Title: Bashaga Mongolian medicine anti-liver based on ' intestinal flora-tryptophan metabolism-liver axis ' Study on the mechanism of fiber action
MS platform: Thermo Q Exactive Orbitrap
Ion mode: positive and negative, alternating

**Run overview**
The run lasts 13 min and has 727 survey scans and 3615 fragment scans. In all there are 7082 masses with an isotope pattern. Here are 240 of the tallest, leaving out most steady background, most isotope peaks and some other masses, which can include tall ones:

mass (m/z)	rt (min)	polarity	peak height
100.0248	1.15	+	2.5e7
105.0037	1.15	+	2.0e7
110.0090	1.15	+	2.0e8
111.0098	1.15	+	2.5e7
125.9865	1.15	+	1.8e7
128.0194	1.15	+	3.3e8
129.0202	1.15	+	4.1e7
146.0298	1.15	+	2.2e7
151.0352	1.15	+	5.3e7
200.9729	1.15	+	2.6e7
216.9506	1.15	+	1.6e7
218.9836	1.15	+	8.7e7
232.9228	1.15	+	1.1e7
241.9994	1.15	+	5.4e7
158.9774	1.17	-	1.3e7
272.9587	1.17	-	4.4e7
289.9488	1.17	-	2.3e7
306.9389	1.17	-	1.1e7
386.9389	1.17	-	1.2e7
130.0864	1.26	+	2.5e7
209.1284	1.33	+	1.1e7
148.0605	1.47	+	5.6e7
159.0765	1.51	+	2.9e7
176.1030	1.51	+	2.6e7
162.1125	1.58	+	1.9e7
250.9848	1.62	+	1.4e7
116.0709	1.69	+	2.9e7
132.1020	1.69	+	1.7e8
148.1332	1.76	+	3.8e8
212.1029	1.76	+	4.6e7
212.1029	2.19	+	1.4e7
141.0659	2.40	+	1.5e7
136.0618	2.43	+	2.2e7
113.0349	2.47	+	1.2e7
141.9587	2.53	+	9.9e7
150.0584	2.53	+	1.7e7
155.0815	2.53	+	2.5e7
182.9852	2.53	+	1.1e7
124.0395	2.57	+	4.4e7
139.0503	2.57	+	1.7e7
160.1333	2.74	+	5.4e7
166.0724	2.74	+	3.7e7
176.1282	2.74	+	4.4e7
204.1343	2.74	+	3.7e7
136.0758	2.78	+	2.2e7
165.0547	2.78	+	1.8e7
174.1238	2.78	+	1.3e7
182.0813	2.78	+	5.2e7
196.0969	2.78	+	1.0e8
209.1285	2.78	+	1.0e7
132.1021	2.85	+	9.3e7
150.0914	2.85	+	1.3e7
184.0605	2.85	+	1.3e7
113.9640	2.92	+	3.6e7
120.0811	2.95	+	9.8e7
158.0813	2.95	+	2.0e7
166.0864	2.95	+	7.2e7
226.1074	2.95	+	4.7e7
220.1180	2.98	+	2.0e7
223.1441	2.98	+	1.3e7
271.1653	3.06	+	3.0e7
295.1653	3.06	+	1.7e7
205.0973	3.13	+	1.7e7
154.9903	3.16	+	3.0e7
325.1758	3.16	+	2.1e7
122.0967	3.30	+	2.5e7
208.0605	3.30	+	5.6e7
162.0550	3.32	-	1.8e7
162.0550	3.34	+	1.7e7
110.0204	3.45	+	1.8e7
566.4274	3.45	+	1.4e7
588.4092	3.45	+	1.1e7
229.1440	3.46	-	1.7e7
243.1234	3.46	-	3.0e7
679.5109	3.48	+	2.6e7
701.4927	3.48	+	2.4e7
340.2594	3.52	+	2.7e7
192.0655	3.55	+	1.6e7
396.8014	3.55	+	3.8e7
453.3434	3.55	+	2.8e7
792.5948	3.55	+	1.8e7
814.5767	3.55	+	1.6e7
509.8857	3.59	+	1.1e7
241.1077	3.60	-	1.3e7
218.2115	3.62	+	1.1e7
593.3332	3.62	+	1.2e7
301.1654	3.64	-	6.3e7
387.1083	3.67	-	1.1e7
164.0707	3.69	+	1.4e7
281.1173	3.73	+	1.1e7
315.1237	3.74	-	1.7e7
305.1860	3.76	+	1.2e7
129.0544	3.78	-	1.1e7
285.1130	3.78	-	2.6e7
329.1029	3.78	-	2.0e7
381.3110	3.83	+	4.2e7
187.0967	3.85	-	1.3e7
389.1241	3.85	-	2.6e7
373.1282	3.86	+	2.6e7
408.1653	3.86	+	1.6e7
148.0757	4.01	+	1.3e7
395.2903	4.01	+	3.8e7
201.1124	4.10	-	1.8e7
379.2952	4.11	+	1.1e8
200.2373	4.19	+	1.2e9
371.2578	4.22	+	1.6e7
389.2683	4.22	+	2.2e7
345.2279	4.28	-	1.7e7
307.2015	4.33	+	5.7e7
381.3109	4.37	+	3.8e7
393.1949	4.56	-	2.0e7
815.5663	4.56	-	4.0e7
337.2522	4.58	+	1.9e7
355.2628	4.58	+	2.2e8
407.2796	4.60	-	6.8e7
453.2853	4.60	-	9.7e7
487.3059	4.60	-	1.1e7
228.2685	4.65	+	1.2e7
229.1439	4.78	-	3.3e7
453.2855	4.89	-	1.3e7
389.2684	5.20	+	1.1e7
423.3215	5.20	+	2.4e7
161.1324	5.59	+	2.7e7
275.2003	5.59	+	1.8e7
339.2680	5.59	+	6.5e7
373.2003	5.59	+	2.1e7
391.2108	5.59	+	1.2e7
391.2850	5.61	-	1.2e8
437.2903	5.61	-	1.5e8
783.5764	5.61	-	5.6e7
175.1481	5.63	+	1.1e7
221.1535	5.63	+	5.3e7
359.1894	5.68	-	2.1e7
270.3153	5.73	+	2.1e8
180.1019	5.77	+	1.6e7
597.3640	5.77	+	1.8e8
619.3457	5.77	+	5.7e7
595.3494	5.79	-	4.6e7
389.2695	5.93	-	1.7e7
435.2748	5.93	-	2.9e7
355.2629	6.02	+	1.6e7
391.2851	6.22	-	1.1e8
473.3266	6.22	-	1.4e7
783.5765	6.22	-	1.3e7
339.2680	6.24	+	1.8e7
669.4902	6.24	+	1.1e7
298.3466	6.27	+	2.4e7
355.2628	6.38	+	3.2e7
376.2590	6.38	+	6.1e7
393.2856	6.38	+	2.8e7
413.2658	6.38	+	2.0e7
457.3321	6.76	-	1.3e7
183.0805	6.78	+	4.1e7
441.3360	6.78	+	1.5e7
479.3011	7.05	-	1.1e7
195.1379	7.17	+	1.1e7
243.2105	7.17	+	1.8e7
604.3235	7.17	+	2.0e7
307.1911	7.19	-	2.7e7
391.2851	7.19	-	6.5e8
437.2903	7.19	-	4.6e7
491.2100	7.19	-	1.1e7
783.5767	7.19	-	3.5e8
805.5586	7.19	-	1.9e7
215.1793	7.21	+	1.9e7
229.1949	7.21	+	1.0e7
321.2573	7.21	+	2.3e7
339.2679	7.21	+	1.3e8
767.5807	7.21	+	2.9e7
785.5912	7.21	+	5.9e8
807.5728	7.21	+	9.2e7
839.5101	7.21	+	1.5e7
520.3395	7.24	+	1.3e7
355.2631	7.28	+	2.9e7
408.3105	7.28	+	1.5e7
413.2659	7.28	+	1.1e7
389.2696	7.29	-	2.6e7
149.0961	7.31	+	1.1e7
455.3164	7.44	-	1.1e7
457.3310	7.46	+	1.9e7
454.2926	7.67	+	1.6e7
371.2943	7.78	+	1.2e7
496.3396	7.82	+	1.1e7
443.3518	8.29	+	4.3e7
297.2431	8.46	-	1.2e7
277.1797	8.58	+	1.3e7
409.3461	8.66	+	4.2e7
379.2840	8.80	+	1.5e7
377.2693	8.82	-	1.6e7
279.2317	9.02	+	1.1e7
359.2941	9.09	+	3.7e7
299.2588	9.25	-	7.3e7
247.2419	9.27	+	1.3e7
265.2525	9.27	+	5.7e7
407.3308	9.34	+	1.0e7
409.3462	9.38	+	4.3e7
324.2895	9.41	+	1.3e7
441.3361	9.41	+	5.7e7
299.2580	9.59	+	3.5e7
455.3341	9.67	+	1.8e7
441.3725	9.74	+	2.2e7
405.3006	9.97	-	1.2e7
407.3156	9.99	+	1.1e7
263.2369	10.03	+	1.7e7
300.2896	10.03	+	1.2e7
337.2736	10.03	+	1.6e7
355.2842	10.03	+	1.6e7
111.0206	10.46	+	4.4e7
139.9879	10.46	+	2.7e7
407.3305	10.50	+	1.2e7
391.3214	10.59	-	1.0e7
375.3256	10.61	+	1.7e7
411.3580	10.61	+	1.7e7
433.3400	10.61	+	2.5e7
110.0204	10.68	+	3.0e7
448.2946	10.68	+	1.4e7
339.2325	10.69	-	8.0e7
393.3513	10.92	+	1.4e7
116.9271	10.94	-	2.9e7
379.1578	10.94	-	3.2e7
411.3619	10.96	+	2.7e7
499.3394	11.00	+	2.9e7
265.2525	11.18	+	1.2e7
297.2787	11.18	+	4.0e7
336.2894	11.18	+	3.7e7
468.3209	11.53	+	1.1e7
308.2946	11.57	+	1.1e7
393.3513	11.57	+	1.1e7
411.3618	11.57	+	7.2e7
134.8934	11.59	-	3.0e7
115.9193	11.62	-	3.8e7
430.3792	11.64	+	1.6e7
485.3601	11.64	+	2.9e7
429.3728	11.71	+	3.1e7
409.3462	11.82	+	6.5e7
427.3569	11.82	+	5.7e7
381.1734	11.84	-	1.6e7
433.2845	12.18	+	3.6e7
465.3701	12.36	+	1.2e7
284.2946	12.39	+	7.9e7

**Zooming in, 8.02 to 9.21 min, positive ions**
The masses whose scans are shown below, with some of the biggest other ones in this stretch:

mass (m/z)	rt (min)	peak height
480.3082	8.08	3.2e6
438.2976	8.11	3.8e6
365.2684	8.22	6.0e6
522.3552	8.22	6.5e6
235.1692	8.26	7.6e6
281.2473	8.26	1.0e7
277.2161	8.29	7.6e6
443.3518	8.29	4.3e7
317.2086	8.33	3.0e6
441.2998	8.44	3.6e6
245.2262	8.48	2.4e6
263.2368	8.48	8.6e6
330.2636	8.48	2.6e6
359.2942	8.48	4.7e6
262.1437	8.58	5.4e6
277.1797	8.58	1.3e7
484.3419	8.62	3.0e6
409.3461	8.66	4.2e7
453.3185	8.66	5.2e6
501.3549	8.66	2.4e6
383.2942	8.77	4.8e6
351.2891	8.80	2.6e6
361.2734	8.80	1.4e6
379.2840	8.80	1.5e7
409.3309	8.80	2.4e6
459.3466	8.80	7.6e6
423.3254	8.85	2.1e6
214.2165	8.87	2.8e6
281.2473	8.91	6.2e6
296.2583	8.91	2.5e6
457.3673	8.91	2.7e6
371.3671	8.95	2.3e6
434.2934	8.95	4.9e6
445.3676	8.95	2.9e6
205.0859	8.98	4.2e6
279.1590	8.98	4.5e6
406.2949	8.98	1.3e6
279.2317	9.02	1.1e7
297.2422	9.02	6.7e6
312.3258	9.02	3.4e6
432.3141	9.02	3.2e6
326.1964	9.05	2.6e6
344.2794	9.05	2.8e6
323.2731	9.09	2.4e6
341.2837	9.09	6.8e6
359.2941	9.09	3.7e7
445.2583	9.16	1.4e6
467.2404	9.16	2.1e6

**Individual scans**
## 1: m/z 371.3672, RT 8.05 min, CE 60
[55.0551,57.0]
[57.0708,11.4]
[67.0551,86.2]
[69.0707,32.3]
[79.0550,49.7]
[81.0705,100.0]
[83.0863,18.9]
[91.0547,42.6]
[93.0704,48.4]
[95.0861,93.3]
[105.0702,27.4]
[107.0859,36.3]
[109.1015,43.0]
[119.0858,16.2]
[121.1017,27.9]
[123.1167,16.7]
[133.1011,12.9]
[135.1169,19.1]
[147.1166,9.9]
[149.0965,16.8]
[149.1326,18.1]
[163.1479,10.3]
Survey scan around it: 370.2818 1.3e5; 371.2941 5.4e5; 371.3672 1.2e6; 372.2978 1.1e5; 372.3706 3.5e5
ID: Ion formula C27H47+; adduct and structure open. (p = 0.90).
Peak formulas, by exact mass:
- 55.0551 C4H7+
- 57.0708 C4H9+
- 67.0551 C5H7+
- 69.0707 C5H9+
- 79.0550 C6H7+
- 81.0705 C6H9+
- 83.0863 C6H11+
- 91.0547 C7H7+
- 93.0704 C7H9+
- 95.0861 C7H11+
- 105.0702 C8H9+
- 107.0859 C8H11+
- 109.1015 C8H13+
- 119.0858 C9H11+
- 121.1017 C9H13+
- 123.1167 C9H15+
- 133.1011 C10H13+
- 135.1169 C10H15+
- 147.1166 C11H15+
- 149.1326 C11H17+
- 163.1479 C12H19+

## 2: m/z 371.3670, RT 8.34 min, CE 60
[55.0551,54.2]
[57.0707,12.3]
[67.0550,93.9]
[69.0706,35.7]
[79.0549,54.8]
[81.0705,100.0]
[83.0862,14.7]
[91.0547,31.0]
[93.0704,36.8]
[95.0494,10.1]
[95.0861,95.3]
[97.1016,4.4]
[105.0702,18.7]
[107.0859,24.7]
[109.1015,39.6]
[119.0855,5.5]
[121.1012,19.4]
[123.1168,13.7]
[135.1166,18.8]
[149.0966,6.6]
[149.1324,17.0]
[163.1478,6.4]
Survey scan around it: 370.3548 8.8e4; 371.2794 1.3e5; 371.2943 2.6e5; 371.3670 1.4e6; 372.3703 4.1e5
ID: Ion formula C27H47+; adduct and structure open. (p = 0.90).
Peak formulas, by exact mass:
- 55.0551 C4H7+
- 57.0707 C4H9+
- 67.0550 C5H7+
- 69.0706 C5H9+
- 79.0549 C6H7+
- 81.0705 C6H9+
- 83.0862 C6H11+
- 91.0547 C7H7+
- 93.0704 C7H9+
- 95.0861 C7H11+
- 97.1016 C7H13+
- 105.0702 C8H9+
- 107.0859 C8H11+
- 109.1015 C8H13+
- 119.0855 C9H11+
- 121.1012 C9H13+
- 123.1168 C9H15+
- 135.1166 C10H15+
- 149.1324 C11H17+

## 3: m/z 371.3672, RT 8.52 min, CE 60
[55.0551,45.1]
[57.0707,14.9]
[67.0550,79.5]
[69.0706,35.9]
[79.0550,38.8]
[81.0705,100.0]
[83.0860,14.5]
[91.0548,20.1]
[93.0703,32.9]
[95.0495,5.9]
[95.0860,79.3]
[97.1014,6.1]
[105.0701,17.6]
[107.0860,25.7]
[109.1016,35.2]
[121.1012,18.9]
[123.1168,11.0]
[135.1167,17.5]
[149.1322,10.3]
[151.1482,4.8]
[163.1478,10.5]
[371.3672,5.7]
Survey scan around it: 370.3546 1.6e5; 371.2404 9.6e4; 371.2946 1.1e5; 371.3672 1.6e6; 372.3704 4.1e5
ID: Ion formula C27H47+; adduct and structure open. (p = 0.90).
Peak formulas, by exact mass:
- 55.0551 C4H7+
- 57.0707 C4H9+
- 67.0550 C5H7+
- 69.0706 C5H9+
- 79.0550 C6H7+
- 81.0705 C6H9+
- 83.0860 C6H11+
- 91.0548 C7H7+
- 93.0703 C7H9+
- 95.0860 C7H11+
- 97.1014 C7H13+
- 105.0701 C8H9+
- 107.0860 C8H11+
- 109.1016 C8H13+
- 121.1012 C9H13+
- 123.1168 C9H15+
- 135.1167 C10H15+
- 149.1322 C11H17+
- 151.1482 C11H19+
- 371.3672 C27H47+ precursor

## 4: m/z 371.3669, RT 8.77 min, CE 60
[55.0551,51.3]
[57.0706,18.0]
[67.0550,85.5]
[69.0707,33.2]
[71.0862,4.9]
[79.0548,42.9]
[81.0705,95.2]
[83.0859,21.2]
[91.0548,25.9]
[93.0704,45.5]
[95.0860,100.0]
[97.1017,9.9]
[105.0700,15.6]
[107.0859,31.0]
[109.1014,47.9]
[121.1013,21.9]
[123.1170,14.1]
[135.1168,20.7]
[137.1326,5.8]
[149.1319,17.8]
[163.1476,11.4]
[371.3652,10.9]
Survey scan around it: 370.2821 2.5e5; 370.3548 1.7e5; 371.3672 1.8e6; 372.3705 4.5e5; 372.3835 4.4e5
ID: Ion formula C27H47+; adduct and structure open. (p = 0.90).
Peak formulas, by exact mass:
- 55.0551 C4H7+
- 57.0706 C4H9+
- 67.0550 C5H7+
- 69.0707 C5H9+
- 71.0862 C5H11+
- 79.0548 C6H7+
- 81.0705 C6H9+
- 83.0859 C6H11+
- 91.0548 C7H7+
- 93.0704 C7H9+
- 95.0860 C7H11+
- 97.1017 C7H13+
- 105.0700 C8H9+
- 107.0859 C8H11+
- 109.1014 C8H13+
- 121.1013 C9H13+
- 123.1170 C9H15+
- 135.1168 C10H15+
- 137.1326 C10H17+
- 371.3652 C27H47+ precursor

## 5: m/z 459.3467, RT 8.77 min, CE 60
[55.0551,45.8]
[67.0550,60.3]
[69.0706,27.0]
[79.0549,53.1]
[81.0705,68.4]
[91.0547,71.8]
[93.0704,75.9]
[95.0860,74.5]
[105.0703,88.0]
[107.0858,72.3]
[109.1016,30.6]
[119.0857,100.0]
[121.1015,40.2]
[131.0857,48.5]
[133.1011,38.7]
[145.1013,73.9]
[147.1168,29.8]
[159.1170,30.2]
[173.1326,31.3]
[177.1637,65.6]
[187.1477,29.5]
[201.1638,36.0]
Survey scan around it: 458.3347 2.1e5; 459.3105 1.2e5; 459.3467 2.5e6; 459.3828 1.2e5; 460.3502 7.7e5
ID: Likely formula C29H46O4 ([M+H]+, ion C29H47O4+). (p = 0.89). Class: Prenol lipids.
Peak formulas, by exact mass:
- 55.0551 C4H7+
- 67.0550 C5H7+
- 69.0706 C5H9+
- 79.0549 C6H7+
- 81.0705 C6H9+
- 91.0547 C7H7+
- 93.0704 C7H9+
- 95.0860 C7H11+
- 105.0703 C8H9+
- 107.0858 C8H11+
- 109.1016 C8H13+
- 119.0857 C9H11+
- 121.1015 C9H13+
- 131.0857 C10H11+
- 133.1011 C10H13+
- 145.1013 C11H13+
- 147.1168 C11H15+
- 159.1170 C12H15+
- 173.1326 C13H17+
- 177.1637 C13H21+
- 201.1638 C15H21+

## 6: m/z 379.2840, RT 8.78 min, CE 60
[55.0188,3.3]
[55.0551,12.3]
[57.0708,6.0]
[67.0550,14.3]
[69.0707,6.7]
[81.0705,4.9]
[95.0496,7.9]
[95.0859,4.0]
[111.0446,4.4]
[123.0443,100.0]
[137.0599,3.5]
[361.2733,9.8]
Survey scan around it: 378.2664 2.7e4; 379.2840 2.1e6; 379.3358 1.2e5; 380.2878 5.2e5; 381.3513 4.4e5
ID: Ion formula C23H39O4+; adduct and structure open. (p = 1.00).
Peak formulas, by exact mass:
- 55.0551 C4H7+
- 57.0708 C4H9+
- 67.0550 C5H7+
- 69.0707 C5H9+
- 81.0705 C6H9+
- 95.0496 C6H7O+
- 111.0446 C6H7O2+
- 123.0443 C7H7O2+

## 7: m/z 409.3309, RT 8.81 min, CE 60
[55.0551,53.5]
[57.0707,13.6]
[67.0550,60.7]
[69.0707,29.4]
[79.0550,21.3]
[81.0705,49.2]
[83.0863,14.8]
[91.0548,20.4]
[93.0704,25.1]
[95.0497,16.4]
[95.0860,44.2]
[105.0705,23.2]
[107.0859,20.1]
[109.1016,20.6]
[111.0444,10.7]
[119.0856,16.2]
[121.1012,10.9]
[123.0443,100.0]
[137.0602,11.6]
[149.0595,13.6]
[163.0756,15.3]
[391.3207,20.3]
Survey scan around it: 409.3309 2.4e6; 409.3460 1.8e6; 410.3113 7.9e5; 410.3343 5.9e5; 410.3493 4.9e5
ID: Likely formula C25H44O4 ([M+H]+, ion C25H45O4+). (p = 0.99). Class: Fatty Acyls.
Peak formulas, by exact mass:
- 55.0551 C4H7+
- 57.0707 C4H9+
- 67.0550 C5H7+
- 69.0707 C5H9+
- 79.0550 C6H7+
- 81.0705 C6H9+
- 83.0863 C6H11+
- 91.0548 C7H7+
- 93.0704 C7H9+
- 95.0497 C6H7O+
- 95.0860 C7H11+
- 105.0705 C8H9+
- 107.0859 C8H11+
- 109.1016 C8H13+
- 111.0444 C6H7O2+
- 119.0856 C9H11+
- 121.1012 C9H13+
- 123.0443 C7H7O2+
- 137.0602 C8H9O2+
- 149.0595 C9H9O2+
- 163.0756 C10H11O2+

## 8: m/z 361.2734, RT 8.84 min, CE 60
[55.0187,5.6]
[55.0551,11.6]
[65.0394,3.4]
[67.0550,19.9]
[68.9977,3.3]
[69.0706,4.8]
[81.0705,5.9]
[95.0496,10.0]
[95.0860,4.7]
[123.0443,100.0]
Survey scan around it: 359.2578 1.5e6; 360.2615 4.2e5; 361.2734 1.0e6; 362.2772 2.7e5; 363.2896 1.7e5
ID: Ion formula C23H37O3+; adduct and structure open. (p = 0.99).
Peak formulas, by exact mass:
- 55.0187 C3H3O+
- 55.0551 C4H7+
- 67.0550 C5H7+
- 69.0706 C5H9+
- 81.0705 C6H9+
- 95.0496 C6H7O+
- 95.0860 C7H11+
- 123.0443 C7H7O2+

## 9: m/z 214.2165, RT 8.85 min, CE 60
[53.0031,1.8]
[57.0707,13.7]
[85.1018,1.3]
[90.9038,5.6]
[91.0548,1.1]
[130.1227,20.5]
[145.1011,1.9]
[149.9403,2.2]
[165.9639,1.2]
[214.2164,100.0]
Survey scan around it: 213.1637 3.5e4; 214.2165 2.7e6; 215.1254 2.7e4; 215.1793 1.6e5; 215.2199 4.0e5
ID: Likely formula C13H27NO ([M+H]+, ion C13H28NO+). (p = 0.99).
Chance of each structure for C13H27NO [M+H]+:
- N-hexylheptanamide, CCCCCCNC(=O)CCCCCC (14%)
- something else (86%)
Peak formulas, by exact mass:
- 57.0707 C4H9+
- 85.1018 C6H13+
- 130.1227 C7H16NO+ (C6H12 lost)
- 214.2164 C13H28NO+ precursor

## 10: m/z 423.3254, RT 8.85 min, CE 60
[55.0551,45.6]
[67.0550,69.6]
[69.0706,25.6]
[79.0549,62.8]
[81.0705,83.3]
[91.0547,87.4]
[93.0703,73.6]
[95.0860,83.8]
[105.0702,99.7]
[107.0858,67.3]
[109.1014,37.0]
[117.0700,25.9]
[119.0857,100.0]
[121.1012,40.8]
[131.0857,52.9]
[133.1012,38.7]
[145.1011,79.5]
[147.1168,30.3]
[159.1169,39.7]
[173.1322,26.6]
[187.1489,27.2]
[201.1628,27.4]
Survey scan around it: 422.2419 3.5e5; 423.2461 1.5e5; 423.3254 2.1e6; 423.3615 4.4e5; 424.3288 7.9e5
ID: Ion formula C29H43O2+; adduct and structure open. (p = 0.91).
Peak formulas, by exact mass:
- 55.0551 C4H7+
- 67.0550 C5H7+
- 69.0706 C5H9+
- 79.0549 C6H7+
- 81.0705 C6H9+
- 91.0547 C7H7+
- 93.0703 C7H9+
- 95.0860 C7H11+
- 105.0702 C8H9+
- 107.0858 C8H11+
- 109.1014 C8H13+
- 117.0700 C9H9+
- 119.0857 C9H11+
- 121.1012 C9H13+
- 131.0857 C10H11+
- 133.1012 C10H13+
- 145.1011 C11H13+
- 147.1168 C11H15+
- 159.1169 C12H15+
- 187.1489 C14H19+

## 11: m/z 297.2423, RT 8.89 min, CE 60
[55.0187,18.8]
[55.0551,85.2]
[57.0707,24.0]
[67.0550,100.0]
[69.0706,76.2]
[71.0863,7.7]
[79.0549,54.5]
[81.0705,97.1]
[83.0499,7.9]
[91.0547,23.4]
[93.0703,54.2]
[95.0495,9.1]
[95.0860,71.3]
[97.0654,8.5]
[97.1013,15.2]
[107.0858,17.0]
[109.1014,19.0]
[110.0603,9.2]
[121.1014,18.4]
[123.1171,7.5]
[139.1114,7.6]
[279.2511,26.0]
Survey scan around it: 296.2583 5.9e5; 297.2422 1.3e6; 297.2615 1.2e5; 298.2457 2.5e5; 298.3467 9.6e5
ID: A weak lead: FA 18:2;O, C18H32O3, [M+H]+. (p = 0.66).
Peak formulas, by exact mass:
- 55.0187 C3H3O+
- 55.0551 C4H7+
- 57.0707 C4H9+
- 67.0550 C5H7+
- 69.0706 C5H9+
- 71.0863 C5H11+
- 79.0549 C6H7+
- 81.0705 C6H9+
- 83.0499 C5H7O+
- 91.0547 C7H7+
- 93.0703 C7H9+
- 95.0495 C6H7O+
- 95.0860 C7H11+
- 97.0654 C6H9O+
- 97.1013 C7H13+
- 107.0858 C8H11+
- 109.1014 C8H13+
- 121.1014 C9H13+
- 123.1171 C9H15+
- 139.1114 C9H15O+

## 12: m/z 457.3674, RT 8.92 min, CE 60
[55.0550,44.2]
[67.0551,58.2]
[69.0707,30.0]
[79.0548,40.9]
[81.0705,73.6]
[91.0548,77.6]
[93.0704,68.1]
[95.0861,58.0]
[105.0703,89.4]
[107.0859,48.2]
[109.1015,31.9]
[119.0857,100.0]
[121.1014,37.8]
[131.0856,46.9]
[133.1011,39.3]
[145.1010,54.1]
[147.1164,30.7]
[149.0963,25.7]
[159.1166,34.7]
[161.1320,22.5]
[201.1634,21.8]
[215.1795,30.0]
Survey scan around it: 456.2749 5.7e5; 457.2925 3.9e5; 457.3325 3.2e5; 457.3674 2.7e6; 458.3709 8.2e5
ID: Likely formula C30H48O3 ([M+H]+, ion C30H49O3+). (p = 0.94). Class: Prenol lipids.
Peak formulas, by exact mass:
- 55.0550 C4H7+
- 67.0551 C5H7+
- 69.0707 C5H9+
- 79.0548 C6H7+
- 81.0705 C6H9+
- 91.0548 C7H7+
- 93.0704 C7H9+
- 95.0861 C7H11+
- 105.0703 C8H9+
- 107.0859 C8H11+
- 109.1015 C8H13+
- 119.0857 C9H11+
- 121.1014 C9H13+
- 131.0856 C10H11+
- 133.1011 C10H13+
- 145.1010 C11H13+
- 149.0963 C10H13O+
- 159.1166 C12H15+
- 215.1795 C16H23+

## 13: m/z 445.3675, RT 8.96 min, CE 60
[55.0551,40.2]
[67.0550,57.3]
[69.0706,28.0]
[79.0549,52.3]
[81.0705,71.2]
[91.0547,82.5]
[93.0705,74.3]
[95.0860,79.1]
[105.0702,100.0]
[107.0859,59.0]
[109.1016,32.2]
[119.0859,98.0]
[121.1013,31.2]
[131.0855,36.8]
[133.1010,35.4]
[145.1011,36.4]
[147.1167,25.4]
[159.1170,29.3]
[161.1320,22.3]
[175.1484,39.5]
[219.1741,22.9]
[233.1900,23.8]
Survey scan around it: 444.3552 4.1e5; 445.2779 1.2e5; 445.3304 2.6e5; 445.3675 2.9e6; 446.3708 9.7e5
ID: Ion formula C29H49O3+; adduct and structure open. (p = 0.99).
Peak formulas, by exact mass:
- 55.0551 C4H7+
- 67.0550 C5H7+
- 69.0706 C5H9+
- 79.0549 C6H7+
- 81.0705 C6H9+
- 91.0547 C7H7+
- 93.0705 C7H9+
- 95.0860 C7H11+
- 105.0702 C8H9+
- 107.0859 C8H11+
- 109.1016 C8H13+
- 119.0859 C9H11+
- 121.1013 C9H13+
- 131.0855 C10H11+
- 133.1010 C10H13+
- 145.1011 C11H13+
- 147.1167 C11H15+
- 159.1170 C12H15+
- 175.1484 C13H19+
- 233.1900 C16H25O+

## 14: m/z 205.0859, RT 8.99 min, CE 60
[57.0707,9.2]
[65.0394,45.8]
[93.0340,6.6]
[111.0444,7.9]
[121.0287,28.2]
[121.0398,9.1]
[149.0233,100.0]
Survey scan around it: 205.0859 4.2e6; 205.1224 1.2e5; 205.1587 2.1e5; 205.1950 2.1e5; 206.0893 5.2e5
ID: Monobutyl phthalate, CCCCOC(=O)c1ccccc1C(=O)O or a close isomer (C12H14O4, [M+H-H2O]+). (p = 0.91). Class: Benzene and substituted derivatives.
Chance of each structure for C12H14O4 [M+H-H2O]+:
- Monobutyl phthalate, CCCCOC(=O)c1ccccc1C(=O)O (47%)
- something else (53%)
Peak formulas, by exact mass:
- 57.0707 C4H9+
- 65.0394 C5H5+
- 93.0340 C6H5O+
- 111.0444 C6H7O2+ (C6H6O lost)
- 121.0287 C7H5O2+ (C5H8O lost)
- 149.0233 C8H5O3+ (C4H8 lost)

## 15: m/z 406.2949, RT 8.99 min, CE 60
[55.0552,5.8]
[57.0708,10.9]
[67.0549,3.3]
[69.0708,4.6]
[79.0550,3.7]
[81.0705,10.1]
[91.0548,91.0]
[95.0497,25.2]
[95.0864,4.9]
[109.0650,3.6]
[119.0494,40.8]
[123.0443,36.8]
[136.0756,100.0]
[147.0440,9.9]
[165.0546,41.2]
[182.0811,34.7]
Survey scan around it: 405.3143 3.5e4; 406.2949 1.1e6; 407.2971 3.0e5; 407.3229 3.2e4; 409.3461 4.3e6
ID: [M+H]+ of Tyr-C15:0 (C24H39NO4); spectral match. CCCCCCCCCCCCCCC(=O)NC(Cc1ccc(O)cc1)C(=O)O Chain isomers are possible. (Carboxylic acids and derivatives).
Peak formulas, by exact mass:
- 55.0552 C4H7+
- 57.0708 C4H9+
- 67.0549 C5H7+
- 69.0708 C5H9+
- 81.0705 C6H9+
- 91.0548 C7H7+
- 95.0497 C6H7O+
- 95.0864 C7H11+
- 119.0494 C8H7O+
- 123.0443 C7H7O2+
- 136.0756 C8H10NO+
- 147.0440 C9H7O2+
- 165.0546 C9H9O3+
- 182.0811 C9H12NO3+

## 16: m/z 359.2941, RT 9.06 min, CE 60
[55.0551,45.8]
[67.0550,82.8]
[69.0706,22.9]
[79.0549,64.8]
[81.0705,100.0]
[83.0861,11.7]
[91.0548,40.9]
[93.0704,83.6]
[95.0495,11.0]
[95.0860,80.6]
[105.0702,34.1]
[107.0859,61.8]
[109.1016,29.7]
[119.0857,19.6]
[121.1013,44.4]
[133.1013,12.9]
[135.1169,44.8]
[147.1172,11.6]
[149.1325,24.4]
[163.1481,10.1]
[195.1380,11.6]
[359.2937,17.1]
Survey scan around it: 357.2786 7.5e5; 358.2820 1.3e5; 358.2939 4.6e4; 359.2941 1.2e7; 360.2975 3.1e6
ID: Ion formula C24H39O2+; adduct and structure open. (p = 1.00).
Peak formulas, by exact mass:
- 55.0551 C4H7+
- 67.0550 C5H7+
- 69.0706 C5H9+
- 79.0549 C6H7+
- 81.0705 C6H9+
- 83.0861 C6H11+
- 91.0548 C7H7+
- 93.0704 C7H9+
- 95.0495 C6H7O+
- 95.0860 C7H11+
- 105.0702 C8H9+
- 107.0859 C8H11+
- 109.1016 C8H13+
- 119.0857 C9H11+
- 121.1013 C9H13+
- 133.1013 C10H13+
- 135.1169 C10H15+
- 147.1172 C11H15+
- 149.1325 C11H17+
- 163.1481 C12H19+
- 195.1380 C12H19O2+
- 359.2937 C24H39O2+ precursor

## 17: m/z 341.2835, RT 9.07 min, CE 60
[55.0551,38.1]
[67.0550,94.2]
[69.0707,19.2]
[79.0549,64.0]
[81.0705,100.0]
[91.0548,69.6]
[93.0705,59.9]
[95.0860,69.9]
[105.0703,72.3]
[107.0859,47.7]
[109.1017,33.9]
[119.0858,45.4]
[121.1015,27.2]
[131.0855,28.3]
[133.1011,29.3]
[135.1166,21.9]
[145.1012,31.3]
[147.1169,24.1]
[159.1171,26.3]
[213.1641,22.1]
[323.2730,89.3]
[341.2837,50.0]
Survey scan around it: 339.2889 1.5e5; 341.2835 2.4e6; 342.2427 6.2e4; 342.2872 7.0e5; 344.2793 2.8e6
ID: Ion formula C24H37O+; adduct and structure open. (p = 1.00).
Peak formulas, by exact mass:
- 55.0551 C4H7+
- 67.0550 C5H7+
- 69.0707 C5H9+
- 79.0549 C6H7+
- 81.0705 C6H9+
- 91.0548 C7H7+
- 93.0705 C7H9+
- 95.0860 C7H11+
- 105.0703 C8H9+
- 107.0859 C8H11+
- 109.1017 C8H13+
- 119.0858 C9H11+
- 121.1015 C9H13+
- 131.0855 C10H11+
- 133.1011 C10H13+
- 135.1166 C10H15+
- 145.1012 C11H13+
- 147.1169 C11H15+
- 159.1171 C12H15+
- 213.1641 C16H21+
- 341.2837 C24H37O+ precursor

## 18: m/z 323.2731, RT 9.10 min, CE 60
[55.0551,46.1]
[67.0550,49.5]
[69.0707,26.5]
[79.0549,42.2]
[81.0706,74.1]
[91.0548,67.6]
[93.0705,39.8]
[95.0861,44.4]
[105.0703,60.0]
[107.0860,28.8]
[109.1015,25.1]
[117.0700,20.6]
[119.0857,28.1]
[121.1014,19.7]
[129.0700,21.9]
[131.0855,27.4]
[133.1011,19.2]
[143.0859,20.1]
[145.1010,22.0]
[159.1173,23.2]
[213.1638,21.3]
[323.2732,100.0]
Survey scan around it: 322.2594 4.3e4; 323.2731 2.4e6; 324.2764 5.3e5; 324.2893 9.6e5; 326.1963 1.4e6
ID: Ion formula C24H35+; adduct and structure open. Another ion of the same compound would help confirm this. (p = 0.98).
Peak formulas, by exact mass:
- 55.0551 C4H7+
- 67.0550 C5H7+
- 69.0707 C5H9+
- 79.0549 C6H7+
- 81.0706 C6H9+
- 91.0548 C7H7+
- 93.0705 C7H9+
- 95.0861 C7H11+
- 105.0703 C8H9+
- 107.0860 C8H11+
- 109.1015 C8H13+
- 117.0700 C9H9+
- 119.0857 C9H11+
- 121.1014 C9H13+
- 129.0700 C10H9+
- 131.0855 C10H11+
- 133.1011 C10H13+
- 143.0859 C11H11+
- 145.1010 C11H13+
- 159.1173 C12H15+
- 213.1638 C16H21+
- 323.2732 C24H35+ precursor

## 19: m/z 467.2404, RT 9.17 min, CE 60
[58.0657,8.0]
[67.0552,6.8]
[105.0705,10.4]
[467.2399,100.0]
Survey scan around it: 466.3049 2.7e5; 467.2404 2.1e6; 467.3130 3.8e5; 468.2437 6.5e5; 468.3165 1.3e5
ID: Ion formula C26H36NaO6+; adduct and structure open. Another ion of the same compound would help confirm this. (p = 0.96).
Peak formulas, by exact mass:
- 67.0552 C5H7+
- 105.0705 C8H9+
- 467.2399 C26H36NaO6+ precursor

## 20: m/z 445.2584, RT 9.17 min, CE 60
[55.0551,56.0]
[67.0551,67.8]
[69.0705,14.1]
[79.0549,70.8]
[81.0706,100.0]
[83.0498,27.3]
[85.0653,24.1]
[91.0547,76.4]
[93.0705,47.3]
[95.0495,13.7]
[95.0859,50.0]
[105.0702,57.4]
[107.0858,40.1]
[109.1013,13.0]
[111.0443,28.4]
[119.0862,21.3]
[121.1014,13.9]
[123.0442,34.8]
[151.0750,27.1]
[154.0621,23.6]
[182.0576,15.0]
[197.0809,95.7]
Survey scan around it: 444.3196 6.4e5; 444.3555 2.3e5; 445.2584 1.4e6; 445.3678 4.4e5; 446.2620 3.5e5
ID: Ion formula C26H37O6+; adduct and structure open. (p = 0.98).
Peak formulas, by exact mass:
- 55.0551 C4H7+
- 67.0551 C5H7+
- 69.0705 C5H9+
- 79.0549 C6H7+
- 81.0706 C6H9+
- 83.0498 C5H7O+
- 85.0653 C5H9O+
- 91.0547 C7H7+
- 93.0705 C7H9+
- 95.0495 C6H7O+
- 95.0859 C7H11+
- 105.0702 C8H9+
- 107.0858 C8H11+
- 109.1013 C8H13+
- 111.0443 C6H7O2+
- 119.0862 C9H11+
- 121.1014 C9H13+
- 123.0442 C7H7O2+
- 182.0576 C9H10O4+•
- 197.0809 C10H13O4+

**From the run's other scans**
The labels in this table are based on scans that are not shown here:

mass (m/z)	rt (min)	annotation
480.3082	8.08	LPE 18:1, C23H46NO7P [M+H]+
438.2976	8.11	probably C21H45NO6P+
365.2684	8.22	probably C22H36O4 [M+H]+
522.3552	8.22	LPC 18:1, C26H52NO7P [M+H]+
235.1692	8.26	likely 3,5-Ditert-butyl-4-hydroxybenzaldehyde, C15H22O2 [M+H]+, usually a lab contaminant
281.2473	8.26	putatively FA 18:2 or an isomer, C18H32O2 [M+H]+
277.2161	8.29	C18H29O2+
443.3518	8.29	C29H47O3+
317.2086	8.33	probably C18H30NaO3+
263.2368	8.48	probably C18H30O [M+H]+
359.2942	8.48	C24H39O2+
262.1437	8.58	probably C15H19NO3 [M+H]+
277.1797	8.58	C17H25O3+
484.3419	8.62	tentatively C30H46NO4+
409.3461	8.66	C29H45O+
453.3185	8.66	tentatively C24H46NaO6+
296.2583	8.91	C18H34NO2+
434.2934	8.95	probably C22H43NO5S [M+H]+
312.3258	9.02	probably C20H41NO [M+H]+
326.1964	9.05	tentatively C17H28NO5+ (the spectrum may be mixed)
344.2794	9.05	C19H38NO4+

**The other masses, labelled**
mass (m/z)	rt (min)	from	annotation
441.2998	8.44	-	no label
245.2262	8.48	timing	probably [M+H-H2O]+ of the molecule that gives 263.2368 (C18H30O)
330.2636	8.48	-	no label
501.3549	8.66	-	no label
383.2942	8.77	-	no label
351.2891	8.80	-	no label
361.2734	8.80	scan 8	C23H37O3+
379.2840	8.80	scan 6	C23H39O4+
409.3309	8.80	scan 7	probably C25H44O4 [M+H]+
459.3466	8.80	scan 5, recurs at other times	probably C29H46O4 [M+H]+ (perhaps background, or a peak's tail)
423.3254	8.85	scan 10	C29H43O2+
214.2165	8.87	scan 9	probably C13H27NO [M+H]+
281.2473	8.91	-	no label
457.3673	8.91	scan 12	probably C30H48O3 [M+H]+
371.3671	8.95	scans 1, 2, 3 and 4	C27H47+
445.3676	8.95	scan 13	C29H49O3+
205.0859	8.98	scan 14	Monobutyl phthalate or an isomer, C12H14O4 [M+H-H2O]+, usually a lab contaminant
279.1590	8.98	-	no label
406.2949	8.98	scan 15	putatively Tyr-C15:0 or an isomer, C24H39NO4 [M+H]+
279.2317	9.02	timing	probably [M+H-H2O]+ of the molecule that gives 297.2422 (tentatively FA 18:2;O)
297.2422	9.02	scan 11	tentatively FA 18:2;O, C18H32O3 [M+H]+
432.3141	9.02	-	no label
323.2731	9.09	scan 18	probably C24H35+
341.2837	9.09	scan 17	C24H37O+
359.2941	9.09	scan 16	C24H39O2+
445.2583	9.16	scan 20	C26H37O6+
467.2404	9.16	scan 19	probably C26H36NaO6+

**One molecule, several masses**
- At 8.48 min, 2 masses probably come from one molecule, C18H30O: 263.2368 [M+H]+ and 245.2262 [M+H-H2O]+.
- At 9.02 min, 2 masses probably come from one molecule, tentatively FA 18:2;O (C18H32O3): 297.2422 [M+H]+ and 279.2317 [M+H-H2O]+.